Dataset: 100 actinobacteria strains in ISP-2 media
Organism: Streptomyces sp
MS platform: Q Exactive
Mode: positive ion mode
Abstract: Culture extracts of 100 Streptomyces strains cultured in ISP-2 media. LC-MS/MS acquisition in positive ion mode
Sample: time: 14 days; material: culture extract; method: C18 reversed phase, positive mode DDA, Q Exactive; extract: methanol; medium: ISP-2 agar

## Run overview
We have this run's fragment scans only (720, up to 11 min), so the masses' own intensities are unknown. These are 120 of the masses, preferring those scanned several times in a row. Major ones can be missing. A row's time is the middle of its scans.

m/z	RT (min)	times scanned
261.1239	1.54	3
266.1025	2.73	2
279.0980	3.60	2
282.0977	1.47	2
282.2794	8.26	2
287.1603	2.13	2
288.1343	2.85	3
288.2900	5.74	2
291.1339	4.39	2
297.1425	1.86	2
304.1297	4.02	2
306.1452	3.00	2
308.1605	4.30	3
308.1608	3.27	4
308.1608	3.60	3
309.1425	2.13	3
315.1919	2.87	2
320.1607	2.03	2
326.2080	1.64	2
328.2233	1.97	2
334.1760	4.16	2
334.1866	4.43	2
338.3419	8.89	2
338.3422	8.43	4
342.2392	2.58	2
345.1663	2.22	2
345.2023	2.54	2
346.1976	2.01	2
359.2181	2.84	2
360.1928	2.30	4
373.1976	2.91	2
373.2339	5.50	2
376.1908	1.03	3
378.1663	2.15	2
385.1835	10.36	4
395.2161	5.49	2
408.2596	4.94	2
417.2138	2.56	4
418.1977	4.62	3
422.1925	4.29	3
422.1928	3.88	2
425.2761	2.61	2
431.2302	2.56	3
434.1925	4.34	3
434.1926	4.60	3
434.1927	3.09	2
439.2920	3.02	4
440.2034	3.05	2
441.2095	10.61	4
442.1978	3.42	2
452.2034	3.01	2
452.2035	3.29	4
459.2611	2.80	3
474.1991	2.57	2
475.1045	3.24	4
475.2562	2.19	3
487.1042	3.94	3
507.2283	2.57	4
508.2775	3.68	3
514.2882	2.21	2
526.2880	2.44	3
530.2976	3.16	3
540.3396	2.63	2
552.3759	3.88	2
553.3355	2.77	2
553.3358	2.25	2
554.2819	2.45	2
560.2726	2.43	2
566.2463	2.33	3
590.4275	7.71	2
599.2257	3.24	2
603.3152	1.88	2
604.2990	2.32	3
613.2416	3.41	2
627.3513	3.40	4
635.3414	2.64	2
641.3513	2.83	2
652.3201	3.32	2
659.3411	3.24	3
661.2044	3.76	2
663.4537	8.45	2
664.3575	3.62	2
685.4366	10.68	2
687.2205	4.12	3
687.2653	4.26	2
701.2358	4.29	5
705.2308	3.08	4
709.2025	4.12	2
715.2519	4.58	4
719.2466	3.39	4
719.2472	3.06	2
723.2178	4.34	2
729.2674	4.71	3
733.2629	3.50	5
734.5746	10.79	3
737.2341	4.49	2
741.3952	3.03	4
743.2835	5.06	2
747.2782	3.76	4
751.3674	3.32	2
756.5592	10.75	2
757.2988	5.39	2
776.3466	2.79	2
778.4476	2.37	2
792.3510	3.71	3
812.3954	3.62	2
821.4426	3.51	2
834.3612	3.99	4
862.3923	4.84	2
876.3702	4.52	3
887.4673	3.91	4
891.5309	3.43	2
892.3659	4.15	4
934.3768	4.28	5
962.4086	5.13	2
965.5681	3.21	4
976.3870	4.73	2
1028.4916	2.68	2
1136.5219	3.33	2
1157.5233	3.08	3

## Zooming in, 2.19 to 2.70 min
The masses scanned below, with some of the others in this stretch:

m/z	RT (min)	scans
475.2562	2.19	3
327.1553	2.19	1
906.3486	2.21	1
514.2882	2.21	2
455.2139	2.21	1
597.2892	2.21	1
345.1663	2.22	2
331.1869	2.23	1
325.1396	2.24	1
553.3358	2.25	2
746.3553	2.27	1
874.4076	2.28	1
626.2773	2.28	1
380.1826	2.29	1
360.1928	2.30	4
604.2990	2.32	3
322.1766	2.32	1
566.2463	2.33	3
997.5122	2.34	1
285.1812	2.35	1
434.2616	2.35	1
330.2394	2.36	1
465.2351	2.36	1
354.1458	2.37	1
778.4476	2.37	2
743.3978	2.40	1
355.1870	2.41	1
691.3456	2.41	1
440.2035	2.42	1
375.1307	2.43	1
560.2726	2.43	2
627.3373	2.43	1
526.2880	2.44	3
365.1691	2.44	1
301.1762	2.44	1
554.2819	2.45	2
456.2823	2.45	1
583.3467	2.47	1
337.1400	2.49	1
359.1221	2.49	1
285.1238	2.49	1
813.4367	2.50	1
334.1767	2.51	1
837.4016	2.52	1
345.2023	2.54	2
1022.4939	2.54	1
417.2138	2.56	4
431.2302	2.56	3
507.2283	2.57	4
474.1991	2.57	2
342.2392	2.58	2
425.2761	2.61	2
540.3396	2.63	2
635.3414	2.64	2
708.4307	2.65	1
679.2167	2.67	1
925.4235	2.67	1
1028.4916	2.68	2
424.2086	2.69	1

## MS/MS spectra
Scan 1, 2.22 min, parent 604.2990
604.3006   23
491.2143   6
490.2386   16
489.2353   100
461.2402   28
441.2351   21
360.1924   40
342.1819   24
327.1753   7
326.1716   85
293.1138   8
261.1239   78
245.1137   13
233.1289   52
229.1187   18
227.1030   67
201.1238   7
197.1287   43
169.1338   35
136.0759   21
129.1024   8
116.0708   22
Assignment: Likely beta-casochemotide-1, CC(C)C(NC(=O)C1CCCN1C(=O)C(N)Cc1ccc(O)cc1)C(=O)NC(CCC(=O)O)C(=O)N1CCCC1C(=O)O or a close isomer (C29H41N5O9, [M+H]+). (p = 0.73).
Fragment ions: 116.0708 C5H10NO2+ | 129.1024 C6H13N2O+ | 136.0759 C8H10NO+ | 169.1338 C9H17N2O+ | 197.1287 C10H17N2O2+ | 201.1238 C9H17N2O3+ | 227.1030 C10H15N2O4+ | 229.1187 C10H17N2O4+ | 233.1289 C13H17N2O2+ | 245.1137 C10H17N2O5+ | 261.1239 C14H17N2O3+ | 293.1138 C14H17N2O5+ | 326.1716 C15H24N3O5+ | 342.1819 C19H24N3O3+ | 360.1924 C19H26N3O4+ | 441.2351 C20H33N4O7+ (loss of C9H9NO2) | 461.2402 C23H33N4O6+ (loss of C6H9NO3) | 489.2353 C24H33N4O7+ (loss of C5H9NO2) | 491.2143 C23H31N4O8+ (loss of C6H11NO) | 604.3006 precursor

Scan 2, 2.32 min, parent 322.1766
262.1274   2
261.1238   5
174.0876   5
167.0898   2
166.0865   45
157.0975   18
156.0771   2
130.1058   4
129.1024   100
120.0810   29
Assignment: Ion C16H24N3O4+, likely [M+H]+ of C16H23N3O4; structure open. (p = 0.99).
Fragment ions: 120.0810 C8H10N+ | 129.1024 C6H13N2O+ (loss of C10H11NO3) | 157.0975 C7H13N2O2+ (loss of C9H11NO2) | 166.0865 C9H12NO2+ (loss of C7H12N2O2) | 174.0876 C6H12N3O3+ (loss of C10H12O) | 261.1238 C14H17N2O3+ (loss of C2H7NO)

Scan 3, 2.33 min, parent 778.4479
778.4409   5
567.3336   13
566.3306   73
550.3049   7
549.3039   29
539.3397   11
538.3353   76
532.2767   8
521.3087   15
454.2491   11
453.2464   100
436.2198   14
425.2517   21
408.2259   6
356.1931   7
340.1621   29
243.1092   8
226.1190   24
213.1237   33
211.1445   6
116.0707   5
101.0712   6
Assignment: Tentatively CCC(C)C(NC(=O)C(CC(N)=O)NC(=O)C(CCC(N)=O)NC(=O)C1CCCN1C(=O)C(N)CC(C)C)C(=O)N1CCCC1C(=O)N1CCCC1C(=O)O or a related isomer (C36H59N9O10, [M+H]+). (p = 0.51).
Fragment ions: 101.0712 C4H9N2O+ | 116.0707 C5H10NO2+ | 211.1445 C11H19N2O2+ | 213.1237 C10H17N2O3+ | 226.1190 C10H16N3O3+ | 532.2767 C26H38N5O7+ | 778.4409 precursor
Candidates for C36H59N9O10 [M+H]+, with the chance of each: CCC(C)C(NC(=O)C(CC(N)=O)NC(=O)C(CCC(N)=O)NC(=O)C1CCCN1C(=O)C(N)CC(C)C)C(=O)N1CCCC1C(=O)N1CCCC1C(=O)O, p=0.26 | none of these, p=0.74

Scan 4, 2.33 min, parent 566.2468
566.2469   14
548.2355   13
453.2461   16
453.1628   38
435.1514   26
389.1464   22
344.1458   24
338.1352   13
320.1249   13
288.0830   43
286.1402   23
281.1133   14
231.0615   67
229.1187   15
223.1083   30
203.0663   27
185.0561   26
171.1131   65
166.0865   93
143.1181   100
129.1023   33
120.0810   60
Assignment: Ion C25H36N5O10+, likely [M+H]+ of C25H35N5O10; structure open. (p = 0.99).
Fragment ions: 120.0810 C8H10N+ | 129.1023 C6H13N2O+ | 143.1181 C7H15N2O+ | 166.0865 C9H12NO2+ | 171.1131 C8H15N2O2+ | 185.0561 C7H9N2O4+ | 203.0663 C7H11N2O5+ | 223.1083 C11H15N2O3+ | 229.1187 C10H17N2O4+ | 231.0615 C8H11N2O6+ | 281.1133 C13H17N2O5+ | 286.1402 C12H20N3O5+ | 288.0830 C10H14N3O7+ | 320.1249 C15H18N3O5+ | 338.1352 C15H20N3O6+ | 344.1458 C14H22N3O7+ | 435.1514 C19H23N4O8+ (loss of C6H13NO2) | 453.1628 C19H25N4O9+ (loss of C6H11NO) | 453.2461 C22H35N3O7+• | 548.2355 C25H34N5O9+ (loss of H2O) | 566.2469 precursor

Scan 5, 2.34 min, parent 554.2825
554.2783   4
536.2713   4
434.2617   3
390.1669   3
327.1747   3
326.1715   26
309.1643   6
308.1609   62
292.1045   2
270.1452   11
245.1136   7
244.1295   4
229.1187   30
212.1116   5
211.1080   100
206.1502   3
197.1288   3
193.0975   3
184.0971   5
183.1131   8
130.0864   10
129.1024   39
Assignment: Ion formula probably C25H40N5O9+. (p = 0.67).
Fragment ions: 129.1024 C6H13N2O+ | 130.0864 C6H12NO2+ | 183.1131 C9H15N2O2+ | 184.0971 C9H14NO3+ | 211.1080 C10H15N2O3+ | 229.1187 C10H17N2O4+ | 244.1295 C10H18N3O4+ | 245.1136 C10H17N2O5+ | 270.1452 C12H20N3O4+ | 308.1609 C15H22N3O4+ | 326.1715 C15H24N3O5+ | 536.2713 C25H38N5O8+ (loss of H2O) | 554.2783 precursor

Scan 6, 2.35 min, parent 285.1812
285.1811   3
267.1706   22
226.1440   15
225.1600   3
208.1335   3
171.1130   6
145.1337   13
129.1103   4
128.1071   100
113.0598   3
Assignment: Ion formula probably C14H25N2O4+. This ion alone may not settle the call. (p = 0.67).
Fragment ions: 128.1071 C7H14NO+ (loss of C7H11NO3) | 145.1337 C7H17N2O+ (loss of C7H8O3) | 171.1130 C8H15N2O2+ (loss of C6H10O2) | 226.1440 C12H20NO3+ (loss of C2H5NO) | 267.1706 C14H23N2O3+ (loss of H2O) | 285.1811 precursor

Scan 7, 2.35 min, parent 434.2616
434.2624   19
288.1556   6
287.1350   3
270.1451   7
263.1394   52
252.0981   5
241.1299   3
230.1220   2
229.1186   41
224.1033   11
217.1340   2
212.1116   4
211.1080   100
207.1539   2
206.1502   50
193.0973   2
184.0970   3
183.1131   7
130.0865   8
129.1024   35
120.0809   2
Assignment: By mass alone: 130.0865 C6H12NO2+, 129.1024 C6H13N2O+.

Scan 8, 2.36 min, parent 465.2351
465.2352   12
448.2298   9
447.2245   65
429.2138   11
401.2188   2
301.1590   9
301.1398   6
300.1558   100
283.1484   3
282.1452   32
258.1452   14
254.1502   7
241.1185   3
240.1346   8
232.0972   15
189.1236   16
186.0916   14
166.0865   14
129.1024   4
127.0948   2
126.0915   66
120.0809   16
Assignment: Ion C22H33N4O7+, likely [M+H]+ of C22H32N4O7; structure open. (p = 1.00).
Fragment ions: 120.0809 C8H10N+ | 126.0915 C7H12NO+ | 166.0865 C9H12NO2+ | 186.0916 C12H12NO+ | 189.1236 C8H17N2O3+ | 232.0972 C13H14NO3+ | 240.1346 C11H18N3O3+ | 254.1502 C12H20N3O3+ | 258.1452 C11H20N3O4+ | 282.1452 C13H20N3O4+ (loss of C9H13NO3) | 300.1558 C13H22N3O5+ (loss of C9H11NO2) | 301.1398 C13H21N2O6+ (loss of C9H12N2O) | 429.2138 C22H29N4O5+ (loss of 2 H2O) | 447.2245 C22H31N4O6+ (loss of H2O) | 465.2352 precursor

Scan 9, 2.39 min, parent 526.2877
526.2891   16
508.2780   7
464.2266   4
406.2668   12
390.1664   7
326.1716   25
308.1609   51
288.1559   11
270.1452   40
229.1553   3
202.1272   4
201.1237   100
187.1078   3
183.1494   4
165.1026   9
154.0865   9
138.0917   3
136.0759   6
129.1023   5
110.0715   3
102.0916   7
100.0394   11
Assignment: Ion formula probably C24H40N5O8+. (p = 0.56).
Fragment ions: 100.0394 C4H6NO2+ | 102.0916 C5H12NO+ | 129.1023 C6H13N2O+ | 136.0759 C8H10NO+ | 154.0865 C8H12NO2+ | 165.1026 C9H13N2O+ | 183.1494 C10H19N2O+ | 201.1237 C9H17N2O3+ | 270.1452 C12H20N3O4+ | 288.1559 C12H22N3O5+ | 308.1609 C15H22N3O4+ | 326.1716 C15H24N3O5+ | 406.2668 C17H36N5O6+ (loss of C7H4O2) | 508.2780 C24H38N5O7+ (loss of H2O) | 526.2891 precursor

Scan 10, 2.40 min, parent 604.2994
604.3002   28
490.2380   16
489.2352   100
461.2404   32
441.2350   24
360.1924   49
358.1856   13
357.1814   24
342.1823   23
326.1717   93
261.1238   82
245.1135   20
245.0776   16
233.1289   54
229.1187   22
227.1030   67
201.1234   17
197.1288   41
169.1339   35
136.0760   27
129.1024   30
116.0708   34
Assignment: Likely beta-casochemotide-1, CC(C)C(NC(=O)C1CCCN1C(=O)C(N)Cc1ccc(O)cc1)C(=O)NC(CCC(=O)O)C(=O)N1CCCC1C(=O)O or a close isomer (C29H41N5O9, [M+H]+). (p = 0.71).
Fragment ions: 116.0708 C5H10NO2+ | 129.1024 C6H13N2O+ | 136.0760 C8H10NO+ | 169.1339 C9H17N2O+ | 197.1288 C10H17N2O2+ | 201.1234 C9H17N2O3+ | 227.1030 C10H15N2O4+ | 229.1187 C10H17N2O4+ | 233.1289 C13H17N2O2+ | 245.0776 C9H13N2O6+ | 245.1135 C10H17N2O5+ | 261.1238 C14H17N2O3+ | 326.1717 C15H24N3O5+ | 342.1823 C19H24N3O3+ | 357.1814 C20H25N2O4+ | 360.1924 C19H26N3O4+ | 441.2350 C20H33N4O7+ (loss of C9H9NO2) | 461.2404 C23H33N4O6+ (loss of C6H9NO3) | 489.2352 C24H33N4O7+ (loss of C5H9NO2) | 604.3002 precursor

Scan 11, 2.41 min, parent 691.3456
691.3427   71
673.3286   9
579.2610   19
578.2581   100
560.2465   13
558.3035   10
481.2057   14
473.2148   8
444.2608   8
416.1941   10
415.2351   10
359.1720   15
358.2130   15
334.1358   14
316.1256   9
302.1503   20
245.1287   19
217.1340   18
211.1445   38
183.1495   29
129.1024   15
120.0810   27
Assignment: By mass alone: 129.1024 C6H13N2O+, 120.0810 C8H10N+.

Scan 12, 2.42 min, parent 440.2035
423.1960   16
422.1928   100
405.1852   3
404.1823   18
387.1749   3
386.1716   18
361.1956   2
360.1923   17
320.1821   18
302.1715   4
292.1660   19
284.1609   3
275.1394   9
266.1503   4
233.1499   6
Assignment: Ranked ion formulas (unconfirmed): C20H30N3O8+, score 0.60. The first would be C20H29N3O8 as [M+H]+. If C20H30N3O8+: peaks explained: 422.1928 C20H28N3O7+, 404.1823 C20H26N3O6+, 386.1716 C20H24N3O5+, 360.1923 C19H26N3O4+, 320.1821 C13H26N3O6+, 302.1715 C13H24N3O5+, 292.1660 C15H22N3O3+, 275.1394 C15H19N2O3+, 233.1499 C10H21N2O4+. Precursor loses H2O to 422.1928, 2 H2O to 404.1823, 3 H2O to 386.1716.

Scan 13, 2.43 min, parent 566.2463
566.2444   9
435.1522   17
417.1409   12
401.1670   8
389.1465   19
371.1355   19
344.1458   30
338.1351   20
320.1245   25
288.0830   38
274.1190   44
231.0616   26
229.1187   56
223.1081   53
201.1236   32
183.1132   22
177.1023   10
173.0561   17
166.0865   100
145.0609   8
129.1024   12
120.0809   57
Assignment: Ion C25H36N5O10+, likely [M+H]+ of C25H35N5O10; structure open. (p = 1.00).
Fragment ions: 120.0809 C8H10N+ | 129.1024 C6H13N2O+ | 145.0609 C5H9N2O3+ | 166.0865 C9H12NO2+ | 173.0561 C6H9N2O4+ | 177.1023 C10H13N2O+ | 183.1132 C9H15N2O2+ | 201.1236 C9H17N2O3+ | 223.1081 C11H15N2O3+ | 229.1187 C10H17N2O4+ | 231.0616 C8H11N2O6+ | 274.1190 C14H16N3O3+ | 288.0830 C10H14N3O7+ | 320.1245 C15H18N3O5+ | 338.1351 C15H20N3O6+ | 344.1458 C14H22N3O7+ | 389.1465 C18H21N4O6+ (loss of C7H15NO4) | 401.1670 C16H25N4O8+ (loss of C9H11NO2) | 417.1409 C19H21N4O7+ (loss of C6H15NO3) | 435.1522 C19H23N4O8+ (loss of C6H13NO2) | 566.2444 precursor

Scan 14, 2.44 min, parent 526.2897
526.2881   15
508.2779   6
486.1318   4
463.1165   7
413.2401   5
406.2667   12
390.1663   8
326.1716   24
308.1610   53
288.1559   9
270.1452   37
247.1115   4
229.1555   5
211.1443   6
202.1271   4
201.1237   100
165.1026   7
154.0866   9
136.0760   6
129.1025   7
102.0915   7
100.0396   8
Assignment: Ion formula probably C24H40N5O8+. (p = 0.56).
Fragment ions: 100.0396 C4H6NO2+ | 102.0915 C5H12NO+ | 129.1025 C6H13N2O+ | 136.0760 C8H10NO+ | 154.0866 C8H12NO2+ | 165.1026 C9H13N2O+ | 201.1237 C9H17N2O3+ | 211.1443 C11H19N2O2+ | 229.1555 C11H21N2O3+ | 247.1115 C18H15O+ | 270.1452 C12H20N3O4+ | 288.1559 C12H22N3O5+ | 308.1610 C15H22N3O4+ | 326.1716 C15H24N3O5+ | 406.2667 C17H36N5O6+ (loss of C7H4O2) | 413.2401 C19H33N4O6+ (loss of C5H7NO2) | 508.2779 C24H38N5O7+ (loss of H2O) | 526.2881 precursor

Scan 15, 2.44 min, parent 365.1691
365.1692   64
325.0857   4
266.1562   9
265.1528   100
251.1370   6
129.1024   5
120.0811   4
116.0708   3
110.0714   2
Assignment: Ion formula probably C16H26N2NaO6+. (p = 0.55).
Fragment ions: 120.0811 C8H10N+ | 129.1024 C6H13N2O+ | 251.1370 C11H20N2NaO3+ (loss of C5H6O3) | 265.1528 C12H22N2NaO3+ (loss of C4H4O3) | 365.1692 precursor

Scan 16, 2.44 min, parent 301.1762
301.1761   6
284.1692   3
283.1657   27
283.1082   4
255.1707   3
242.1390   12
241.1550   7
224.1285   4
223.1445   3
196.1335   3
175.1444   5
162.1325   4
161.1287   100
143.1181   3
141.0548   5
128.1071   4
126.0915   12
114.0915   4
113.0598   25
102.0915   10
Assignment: Composition C14H25N2O5+; not identified further. (p = 0.96).
Fragment ions: 102.0915 C5H12NO+ (loss of C9H13NO4) | 113.0598 C6H9O2+ (loss of C8H16N2O3) | 126.0915 C7H12NO+ (loss of C7H13NO4) | 128.1071 C7H14NO+ (loss of C7H11NO4) | 141.0548 C7H9O3+ (loss of C7H16N2O2) | 161.1287 C7H17N2O2+ (loss of C7H8O3) | 175.1444 C8H19N2O2+ (loss of C6H6O3) | 241.1550 C12H21N2O3+ (loss of C2H4O2) | 242.1390 C12H20NO4+ (loss of C2H5NO) | 283.1657 C14H23N2O4+ (loss of H2O) | 301.1761 precursor

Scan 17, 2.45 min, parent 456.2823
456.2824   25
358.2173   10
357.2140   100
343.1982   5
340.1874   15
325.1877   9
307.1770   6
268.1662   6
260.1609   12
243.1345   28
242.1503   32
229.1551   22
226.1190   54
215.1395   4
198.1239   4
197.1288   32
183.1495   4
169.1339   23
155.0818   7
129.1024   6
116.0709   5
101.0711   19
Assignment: Ion C21H38N5O6+, likely [M+H]+ of C21H37N5O6; structure open. (p = 0.97).
Fragment ions: 101.0711 C4H9N2O+ | 116.0709 C5H10NO2+ | 129.1024 C6H13N2O+ | 155.0818 C7H11N2O2+ | 169.1339 C9H17N2O+ | 197.1288 C10H17N2O2+ | 198.1239 C9H16N3O2+ | 226.1190 C10H16N3O3+ | 229.1551 C11H21N2O3+ | 242.1503 C11H20N3O3+ | 243.1345 C11H19N2O4+ | 260.1609 C11H22N3O4+ (loss of C10H16N2O2) | 268.1662 C13H22N3O3+ (loss of C8H16N2O3) | 307.1770 C15H23N4O3+ (loss of C6H15NO3) | 325.1877 C15H25N4O4+ (loss of C6H13NO2) | 340.1874 C16H26N3O5+ (loss of C5H12N2O) | 343.1982 C15H27N4O5+ (loss of C6H11NO) | 357.2140 C16H29N4O5+ (loss of C5H9NO) | 456.2824 precursor
Candidates for C21H37N5O6 [M+H]+, with the chance of each: CC(C)CC(NC(=O)C(CCC(N)=O)NC(=O)C1CCCN1C(=O)C(N)C(C)C)C(=O)O (in silico), p=0.15 | CCC(C)C(NC(=O)C(CCC(N)=O)NC(=O)C1CCCN1C(=O)C(N)C(C)C)C(=O)O (in silico), p=0.05 | none of these, p=0.80

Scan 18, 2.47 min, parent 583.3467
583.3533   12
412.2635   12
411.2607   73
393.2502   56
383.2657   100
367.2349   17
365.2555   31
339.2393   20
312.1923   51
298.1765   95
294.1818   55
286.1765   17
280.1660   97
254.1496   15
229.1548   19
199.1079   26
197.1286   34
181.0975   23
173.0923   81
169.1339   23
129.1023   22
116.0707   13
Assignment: Ion formula probably C27H47N6O8+. (p = 0.57).
Fragment ions: 116.0707 C5H10NO2+ | 129.1023 C6H13N2O+ | 169.1339 C9H17N2O+ | 173.0923 C7H13N2O3+ | 181.0975 C9H13N2O2+ | 197.1286 C10H17N2O2+ | 199.1079 C9H15N2O3+ | 229.1548 C11H21N2O3+ | 254.1496 C12H20N3O3+ | 280.1660 C14H22N3O3+ | 286.1765 C13H24N3O4+ | 294.1818 C15H24N3O3+ | 298.1765 C14H24N3O4+ | 312.1923 C15H26N3O4+ | 365.2555 C19H33N4O3+ | 367.2349 C18H31N4O4+ | 411.2607 C20H35N4O5+ (loss of C7H12N2O3)

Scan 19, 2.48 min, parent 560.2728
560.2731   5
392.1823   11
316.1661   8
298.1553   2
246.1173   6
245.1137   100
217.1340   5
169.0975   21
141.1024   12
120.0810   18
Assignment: Likely CC(N)C(=O)N1CCCC1C(=O)NC(Cc1ccccc1)C(=O)N1CCCC1C(=O)NC(CCC(=O)O)C(=O)O or a close isomer (C27H37N5O8, [M+H]+). (p = 0.78). Class: Polypeptides.
Fragment ions: 120.0810 C8H10N+ | 141.1024 C7H13N2O+ | 169.0975 C8H13N2O2+ | 217.1340 C13H17N2O+ | 245.1137 C10H17N2O5+ | 316.1661 C17H22N3O3+ | 392.1823 C19H26N3O6+ (loss of C8H12N2O2) | 560.2731 precursor

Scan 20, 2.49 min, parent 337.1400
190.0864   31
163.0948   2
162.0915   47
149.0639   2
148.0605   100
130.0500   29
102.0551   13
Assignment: Ion C16H21N2O6+, likely [M+H]+ of C16H20N2O6; structure open. (p = 0.95). Class: Carboxylic acids and derivatives.
Fragment ions: 102.0551 C4H8NO2+ | 130.0500 C5H8NO3+ | 148.0605 C5H10NO4+ (loss of C11H11NO2) | 162.0915 C10H12NO+ (loss of C6H9NO5) | 190.0864 C11H12NO2+ (loss of C5H9NO4)
Candidates for C16H20N2O6 [M+H]+, with the chance of each: CC(=O)NC(Cc1ccccc1)C(=O)NC(CCC(=O)O)C(=O)O, p=0.50 | none of these, p=0.50

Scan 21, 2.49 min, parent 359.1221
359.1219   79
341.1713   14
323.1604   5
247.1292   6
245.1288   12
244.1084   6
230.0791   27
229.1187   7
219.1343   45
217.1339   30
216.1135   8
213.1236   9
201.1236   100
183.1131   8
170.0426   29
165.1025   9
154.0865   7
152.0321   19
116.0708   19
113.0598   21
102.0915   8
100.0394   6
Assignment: Comes out with scan 20, and the two masses fit one molecule, C16H20N2O6, as [M+H]+ there and [M+Na]+ here. So this ion is probably C16H20N2NaO6+.
Fragment ions: 100.0394 C4H6NO2+ | 102.0915 C5H12NO+ | 113.0598 C6H9O2+ | 116.0708 C5H10NO2+ | 152.0321 C5H7NNaO3+ | 154.0865 C8H12NO2+ | 165.1025 C9H13N2O+ (loss of C7H7NaO5) | 170.0426 C5H9NNaO4+ (loss of C11H11NO2) | 183.1131 C9H15N2O2+ (loss of C7H5NaO4) | 201.1236 C9H17N2O3+ (loss of C7H3NaO3) | 213.1236 C10H17N2O3+ (loss of C6H3NaO3) | 217.1339 C13H17N2O+ (loss of C3H3NaO5) | 230.0791 C11H13NNaO3+ (loss of C5H7NO3) | 245.1288 C14H17N2O2+ (loss of C2H3NaO4) | 359.1219 precursor

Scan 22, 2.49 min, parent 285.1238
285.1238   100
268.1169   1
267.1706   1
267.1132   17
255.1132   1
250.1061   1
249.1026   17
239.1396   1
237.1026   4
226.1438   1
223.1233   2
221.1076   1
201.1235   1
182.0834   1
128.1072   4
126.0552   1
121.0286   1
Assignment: Ion C16H17N2O3+, likely [M+H]+ of C16H16N2O3; structure open. (p = 0.85).
Fragment ions: 121.0286 C7H5O2+ (loss of C9H12N2O) | 221.1076 C15H13N2+ (loss of CH2O2 + H2O) | 223.1233 C15H15N2+ (loss of CH2O3) | 237.1026 C15H13N2O+ (loss of CH4O2) | 249.1026 C16H13N2O+ (loss of 2 H2O) | 255.1132 C15H15N2O2+ (loss of CH2O) | 267.1132 C16H15N2O2+ (loss of H2O) | 285.1238 precursor

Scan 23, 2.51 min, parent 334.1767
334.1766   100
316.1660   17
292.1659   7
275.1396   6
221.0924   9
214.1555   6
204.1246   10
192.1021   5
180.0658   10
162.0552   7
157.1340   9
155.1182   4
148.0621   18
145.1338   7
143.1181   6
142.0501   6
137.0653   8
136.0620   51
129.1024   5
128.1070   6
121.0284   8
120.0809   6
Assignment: Precursor loses H2O to 316.1660, C2H2O to 292.1659. By mass alone: 157.1340 C8H17N2O+, 155.1182 C8H15N2O+, 145.1338 C7H17N2O+, 143.1181 C7H15N2O+, 142.0501 C6H8NO3+, 129.1024 C6H13N2O+, 120.0809 C8H10N+.

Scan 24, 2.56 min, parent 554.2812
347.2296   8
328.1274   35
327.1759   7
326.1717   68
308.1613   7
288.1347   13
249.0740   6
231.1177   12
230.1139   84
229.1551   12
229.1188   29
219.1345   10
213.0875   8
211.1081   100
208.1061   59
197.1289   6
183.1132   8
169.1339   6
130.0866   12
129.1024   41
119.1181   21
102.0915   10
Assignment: By mass alone: 169.1339 C9H17N2O+, 130.0866 C6H12NO2+, 129.1024 C6H13N2O+, 119.1181 C5H15N2O+, 102.0915 C5H12NO+.

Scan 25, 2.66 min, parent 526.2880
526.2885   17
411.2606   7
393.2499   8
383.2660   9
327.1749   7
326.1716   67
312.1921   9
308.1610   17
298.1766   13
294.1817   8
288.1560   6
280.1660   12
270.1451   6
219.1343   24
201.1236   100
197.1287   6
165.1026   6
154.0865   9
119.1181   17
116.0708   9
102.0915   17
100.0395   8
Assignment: Ion formula probably C24H40N5O8+. (p = 0.54).
Fragment ions: 100.0395 C4H6NO2+ | 102.0915 C5H12NO+ | 116.0708 C5H10NO2+ | 119.1181 C5H15N2O+ | 154.0865 C8H12NO2+ | 165.1026 C9H13N2O+ | 197.1287 C10H17N2O2+ | 201.1236 C9H17N2O3+ | 219.1343 C9H19N2O4+ | 270.1451 C12H20N3O4+ | 280.1660 C14H22N3O3+ | 288.1560 C12H22N3O5+ | 294.1817 C15H24N3O3+ | 298.1766 C14H24N3O4+ | 308.1610 C15H22N3O4+ | 312.1921 C15H26N3O4+ | 326.1716 C15H24N3O5+ | 411.2606 C20H35N4O5+ (loss of C4H5NO3) | 526.2885 precursor

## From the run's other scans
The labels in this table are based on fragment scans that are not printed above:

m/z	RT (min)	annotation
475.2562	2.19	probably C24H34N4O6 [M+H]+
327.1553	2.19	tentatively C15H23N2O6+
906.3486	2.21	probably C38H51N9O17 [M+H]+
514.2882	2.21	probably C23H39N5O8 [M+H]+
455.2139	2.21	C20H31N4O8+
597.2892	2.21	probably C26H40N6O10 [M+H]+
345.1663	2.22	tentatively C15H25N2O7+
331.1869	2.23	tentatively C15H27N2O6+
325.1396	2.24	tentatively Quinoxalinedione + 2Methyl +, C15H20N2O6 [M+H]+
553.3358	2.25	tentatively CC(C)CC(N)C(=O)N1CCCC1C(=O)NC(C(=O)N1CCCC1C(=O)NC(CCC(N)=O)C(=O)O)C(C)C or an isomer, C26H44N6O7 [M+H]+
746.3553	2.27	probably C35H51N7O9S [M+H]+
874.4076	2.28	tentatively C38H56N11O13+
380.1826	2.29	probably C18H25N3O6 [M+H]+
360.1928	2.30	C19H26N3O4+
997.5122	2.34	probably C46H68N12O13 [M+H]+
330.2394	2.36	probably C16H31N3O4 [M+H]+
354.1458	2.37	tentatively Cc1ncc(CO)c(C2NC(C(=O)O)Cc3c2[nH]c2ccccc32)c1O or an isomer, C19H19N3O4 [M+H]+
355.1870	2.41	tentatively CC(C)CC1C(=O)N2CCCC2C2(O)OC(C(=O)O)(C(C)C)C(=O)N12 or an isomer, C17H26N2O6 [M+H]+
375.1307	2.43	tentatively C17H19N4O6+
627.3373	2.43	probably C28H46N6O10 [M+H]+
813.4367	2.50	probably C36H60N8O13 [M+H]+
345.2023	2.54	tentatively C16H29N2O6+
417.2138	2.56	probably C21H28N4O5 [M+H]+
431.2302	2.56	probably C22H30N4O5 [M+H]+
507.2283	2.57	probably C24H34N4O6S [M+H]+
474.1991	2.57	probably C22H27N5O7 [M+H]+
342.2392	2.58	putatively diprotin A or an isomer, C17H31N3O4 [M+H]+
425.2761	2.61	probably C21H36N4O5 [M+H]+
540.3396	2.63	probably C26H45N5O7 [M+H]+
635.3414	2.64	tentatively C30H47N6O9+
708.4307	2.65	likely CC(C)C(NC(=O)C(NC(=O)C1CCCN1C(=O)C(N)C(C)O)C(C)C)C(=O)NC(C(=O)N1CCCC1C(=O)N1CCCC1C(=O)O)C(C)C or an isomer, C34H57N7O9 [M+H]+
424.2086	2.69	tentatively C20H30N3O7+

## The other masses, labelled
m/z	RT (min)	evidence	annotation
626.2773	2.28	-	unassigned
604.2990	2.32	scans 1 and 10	likely beta-casochemotide-1 or an isomer, C29H41N5O9 [M+H]+
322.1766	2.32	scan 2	probably C16H23N3O4 [M+H]+
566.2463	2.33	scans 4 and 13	probably C25H35N5O10 [M+H]+
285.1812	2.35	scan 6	tentatively C14H25N2O4+
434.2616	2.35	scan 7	unassigned
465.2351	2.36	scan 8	probably C22H32N4O7 [M+H]+
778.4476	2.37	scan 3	tentatively CCC(C)C(NC(=O)C(CC(N)=O)NC(=O)C(CCC(N)=O)NC(=O)C1CCCN1C(=O)C(N)CC(C)C)C(=O)N1CCCC1C(=O)N1CCCC1C(=O)O or an isomer, C36H59N9O10 [M+H]+
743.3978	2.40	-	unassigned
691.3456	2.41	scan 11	unassigned
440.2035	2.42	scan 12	unassigned
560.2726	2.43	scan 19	likely CC(N)C(=O)N1CCCC1C(=O)NC(Cc1ccccc1)C(=O)N1CCCC1C(=O)NC(CCC(=O)O)C(=O)O or an isomer, C27H37N5O8 [M+H]+
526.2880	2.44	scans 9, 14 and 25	tentatively C24H40N5O8+
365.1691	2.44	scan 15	tentatively C16H26N2NaO6+
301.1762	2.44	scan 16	C14H25N2O5+
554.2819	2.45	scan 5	tentatively C25H40N5O9+
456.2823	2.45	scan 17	probably C21H37N5O6 [M+H]+
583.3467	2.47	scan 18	tentatively C27H47N6O8+
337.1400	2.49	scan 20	probably C16H20N2O6 [M+H]+
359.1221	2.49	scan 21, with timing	probably [M+Na]+ of the molecule that gives 337.1400 (C16H20N2O6)
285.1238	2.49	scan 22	probably C16H16N2O3 [M+H]+
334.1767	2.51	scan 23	unassigned
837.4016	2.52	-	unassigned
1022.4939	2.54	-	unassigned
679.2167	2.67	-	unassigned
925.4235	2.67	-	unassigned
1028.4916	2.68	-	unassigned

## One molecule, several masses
- At 2.49 min, 2 masses probably come from one molecule, C16H20N2O6: 337.1400 [M+H]+ and 359.1221 [M+Na]+.